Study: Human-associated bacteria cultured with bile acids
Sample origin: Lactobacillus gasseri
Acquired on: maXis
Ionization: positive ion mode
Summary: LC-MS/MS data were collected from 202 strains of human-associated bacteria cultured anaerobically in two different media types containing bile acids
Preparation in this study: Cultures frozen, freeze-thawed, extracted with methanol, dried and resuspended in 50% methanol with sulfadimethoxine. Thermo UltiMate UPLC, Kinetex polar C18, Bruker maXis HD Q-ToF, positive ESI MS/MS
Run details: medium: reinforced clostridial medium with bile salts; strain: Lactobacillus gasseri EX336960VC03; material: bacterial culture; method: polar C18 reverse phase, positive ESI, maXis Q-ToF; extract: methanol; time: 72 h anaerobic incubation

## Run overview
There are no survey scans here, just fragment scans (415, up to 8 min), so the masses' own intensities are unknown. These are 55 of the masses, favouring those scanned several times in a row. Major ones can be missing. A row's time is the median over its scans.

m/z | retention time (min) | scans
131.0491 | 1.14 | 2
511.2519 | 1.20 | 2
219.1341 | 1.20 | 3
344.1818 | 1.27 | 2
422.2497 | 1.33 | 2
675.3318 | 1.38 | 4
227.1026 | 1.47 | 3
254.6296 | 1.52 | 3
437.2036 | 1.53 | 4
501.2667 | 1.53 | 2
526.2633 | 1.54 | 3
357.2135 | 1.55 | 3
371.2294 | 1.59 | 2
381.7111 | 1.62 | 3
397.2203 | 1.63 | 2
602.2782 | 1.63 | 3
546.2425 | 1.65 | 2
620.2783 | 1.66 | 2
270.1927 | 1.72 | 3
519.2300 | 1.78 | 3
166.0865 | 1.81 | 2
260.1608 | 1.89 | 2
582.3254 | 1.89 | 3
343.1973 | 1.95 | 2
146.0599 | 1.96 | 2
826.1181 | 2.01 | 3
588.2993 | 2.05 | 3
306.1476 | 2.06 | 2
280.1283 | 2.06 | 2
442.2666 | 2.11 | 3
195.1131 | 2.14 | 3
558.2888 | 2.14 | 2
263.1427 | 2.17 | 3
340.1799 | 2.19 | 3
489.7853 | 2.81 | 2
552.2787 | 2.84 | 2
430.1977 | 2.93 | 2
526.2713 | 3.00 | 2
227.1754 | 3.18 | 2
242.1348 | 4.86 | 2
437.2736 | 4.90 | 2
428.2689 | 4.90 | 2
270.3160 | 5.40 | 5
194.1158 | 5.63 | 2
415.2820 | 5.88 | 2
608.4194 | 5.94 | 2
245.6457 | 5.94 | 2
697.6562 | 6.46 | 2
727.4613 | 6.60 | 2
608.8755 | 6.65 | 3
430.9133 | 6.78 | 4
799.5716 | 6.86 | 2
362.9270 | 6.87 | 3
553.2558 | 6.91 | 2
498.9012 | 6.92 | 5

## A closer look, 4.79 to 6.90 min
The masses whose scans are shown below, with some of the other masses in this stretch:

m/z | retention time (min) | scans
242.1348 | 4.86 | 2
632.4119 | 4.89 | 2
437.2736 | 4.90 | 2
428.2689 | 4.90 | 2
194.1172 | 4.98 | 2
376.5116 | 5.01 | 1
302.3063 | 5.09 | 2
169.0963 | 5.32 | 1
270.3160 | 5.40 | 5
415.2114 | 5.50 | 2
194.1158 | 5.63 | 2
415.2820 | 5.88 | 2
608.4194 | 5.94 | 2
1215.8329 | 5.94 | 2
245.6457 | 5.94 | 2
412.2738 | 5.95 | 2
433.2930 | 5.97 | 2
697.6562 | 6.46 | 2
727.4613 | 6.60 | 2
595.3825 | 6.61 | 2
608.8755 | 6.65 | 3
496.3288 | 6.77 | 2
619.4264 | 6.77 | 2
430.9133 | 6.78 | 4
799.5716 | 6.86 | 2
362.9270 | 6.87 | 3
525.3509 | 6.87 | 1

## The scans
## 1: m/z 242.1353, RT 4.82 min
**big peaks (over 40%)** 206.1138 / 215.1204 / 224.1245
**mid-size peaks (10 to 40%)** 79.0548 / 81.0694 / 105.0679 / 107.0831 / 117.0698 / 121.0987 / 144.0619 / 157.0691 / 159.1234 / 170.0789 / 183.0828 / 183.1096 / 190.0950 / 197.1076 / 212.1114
Precursor loses H2O to 224.1245, 2 H2O to 206.1138. Low-mass fragments fit 159.1234 C6H15N4O+. Formula: undetermined. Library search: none.

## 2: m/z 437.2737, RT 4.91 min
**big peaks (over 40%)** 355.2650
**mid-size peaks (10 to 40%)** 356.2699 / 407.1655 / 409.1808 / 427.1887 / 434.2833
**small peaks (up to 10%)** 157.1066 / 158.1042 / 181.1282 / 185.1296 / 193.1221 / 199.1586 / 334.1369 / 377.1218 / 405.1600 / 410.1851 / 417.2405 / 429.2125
Ion formula probably C25H41O4S+. This scan alone may not settle the call.

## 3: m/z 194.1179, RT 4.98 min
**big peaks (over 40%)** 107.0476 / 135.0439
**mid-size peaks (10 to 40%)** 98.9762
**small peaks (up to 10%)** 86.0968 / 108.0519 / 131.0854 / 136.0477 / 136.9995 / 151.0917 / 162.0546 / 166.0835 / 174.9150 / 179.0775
Ion formula C11H16NO2+; adduct and structure open. This scan alone may not settle the call. Estimated probability 0.97.
Fragment ions:
  135.0439 = C8H7O2+ (C3H9N lost)
  131.0854 = C10H11+ (CH5NO2 lost)
  86.0968 = C5H12N+

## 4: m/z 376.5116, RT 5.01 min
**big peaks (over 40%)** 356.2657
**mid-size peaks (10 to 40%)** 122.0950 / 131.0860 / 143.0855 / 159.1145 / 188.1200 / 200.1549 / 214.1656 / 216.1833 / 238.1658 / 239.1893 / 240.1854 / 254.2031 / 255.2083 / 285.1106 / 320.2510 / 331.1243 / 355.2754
Low-mass fragments fit 143.0855 C11H11+, 131.0860 C10H11+. Formula: undetermined. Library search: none.

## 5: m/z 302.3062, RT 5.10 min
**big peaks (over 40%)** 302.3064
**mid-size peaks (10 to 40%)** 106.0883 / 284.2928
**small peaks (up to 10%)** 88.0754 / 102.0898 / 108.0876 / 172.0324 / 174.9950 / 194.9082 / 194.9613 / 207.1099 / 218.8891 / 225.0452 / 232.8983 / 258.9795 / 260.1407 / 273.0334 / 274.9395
Ion formula C18H40NO2+; adduct and structure open.

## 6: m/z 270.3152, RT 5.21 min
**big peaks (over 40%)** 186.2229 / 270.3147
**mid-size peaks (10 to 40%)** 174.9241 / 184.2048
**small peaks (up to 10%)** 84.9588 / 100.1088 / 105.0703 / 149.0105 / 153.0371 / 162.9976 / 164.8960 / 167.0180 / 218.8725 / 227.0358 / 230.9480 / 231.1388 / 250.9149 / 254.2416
Ion formula probably C18H40N+.

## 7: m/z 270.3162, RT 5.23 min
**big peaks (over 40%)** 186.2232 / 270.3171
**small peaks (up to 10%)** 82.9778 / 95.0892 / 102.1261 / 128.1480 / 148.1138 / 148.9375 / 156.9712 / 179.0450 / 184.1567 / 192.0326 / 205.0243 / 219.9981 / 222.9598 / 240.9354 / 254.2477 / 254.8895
Ion formula probably C18H40N+.

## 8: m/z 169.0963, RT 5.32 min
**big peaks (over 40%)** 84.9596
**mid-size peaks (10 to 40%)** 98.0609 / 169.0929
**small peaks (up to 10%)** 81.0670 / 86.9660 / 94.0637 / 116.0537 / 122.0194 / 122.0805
Ion formula probably C8H13N2O2+. This scan alone may not settle the call. Much of the strong signal is not assigned to this ion.

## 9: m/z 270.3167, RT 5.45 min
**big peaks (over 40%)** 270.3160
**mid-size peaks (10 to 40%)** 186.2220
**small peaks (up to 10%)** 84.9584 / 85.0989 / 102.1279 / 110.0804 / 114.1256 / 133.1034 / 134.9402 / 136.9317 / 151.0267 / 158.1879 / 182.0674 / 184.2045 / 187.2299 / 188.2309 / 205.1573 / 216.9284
Ion formula C18H40N+; adduct and structure open. This scan alone may not settle the call. Estimated probability 0.93.
Fragment ions:
  270.3160 = precursor
  186.2220 = C12H28N+ (C6H12 lost)
  102.1279 = C6H16N+

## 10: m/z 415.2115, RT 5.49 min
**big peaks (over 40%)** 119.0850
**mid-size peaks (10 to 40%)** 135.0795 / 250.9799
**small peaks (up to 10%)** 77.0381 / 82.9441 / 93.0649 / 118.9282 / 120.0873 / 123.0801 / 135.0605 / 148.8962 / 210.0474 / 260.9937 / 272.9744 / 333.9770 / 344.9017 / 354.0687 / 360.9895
C24H31O6+; most likely C24H30O6 as [M+H]+. No structure assigned. Estimated probability 0.78.
Fragment ions:
  135.0795 = C9H11O+
  123.0801 = C8H11O+
  119.0850 = C9H11+
  77.0381 = C6H5+

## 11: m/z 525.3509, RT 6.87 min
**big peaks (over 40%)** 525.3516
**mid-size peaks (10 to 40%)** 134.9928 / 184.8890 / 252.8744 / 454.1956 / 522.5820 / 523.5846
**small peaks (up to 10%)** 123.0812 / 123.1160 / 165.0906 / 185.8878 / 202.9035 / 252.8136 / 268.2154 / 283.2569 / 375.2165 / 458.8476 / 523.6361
Low-mass fragments fit 123.1160 C9H15+, 123.0812 C8H11O+. Formula: undetermined. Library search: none.

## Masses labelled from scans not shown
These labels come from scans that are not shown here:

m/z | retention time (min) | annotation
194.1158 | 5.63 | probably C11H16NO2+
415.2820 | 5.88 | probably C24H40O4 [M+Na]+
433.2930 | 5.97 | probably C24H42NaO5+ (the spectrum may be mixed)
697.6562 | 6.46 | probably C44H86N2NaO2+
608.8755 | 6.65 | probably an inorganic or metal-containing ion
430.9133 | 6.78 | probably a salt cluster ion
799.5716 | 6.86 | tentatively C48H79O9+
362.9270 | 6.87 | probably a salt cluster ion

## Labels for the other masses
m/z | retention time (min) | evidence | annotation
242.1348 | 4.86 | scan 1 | unknown
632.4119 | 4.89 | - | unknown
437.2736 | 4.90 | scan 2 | tentatively C25H41O4S+
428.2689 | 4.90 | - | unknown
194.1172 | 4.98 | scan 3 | probably C11H16NO2+
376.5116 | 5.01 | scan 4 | unknown
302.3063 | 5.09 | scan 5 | probably C18H40NO2+
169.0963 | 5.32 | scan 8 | tentatively C8H13N2O2+ (the spectrum may be mixed)
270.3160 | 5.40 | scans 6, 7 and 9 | tentatively C18H40N+
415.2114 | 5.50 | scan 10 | probably C24H30O6 [M+H]+
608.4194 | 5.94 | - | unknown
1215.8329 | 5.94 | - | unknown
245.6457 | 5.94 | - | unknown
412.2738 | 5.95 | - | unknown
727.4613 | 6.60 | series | likely an ethoxylated polymer, one of a series 44.026 Da apart in neutral mass
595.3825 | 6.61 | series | likely an ethoxylated polymer, one of a series 44.026 Da apart in neutral mass
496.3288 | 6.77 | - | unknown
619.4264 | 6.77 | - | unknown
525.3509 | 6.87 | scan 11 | unknown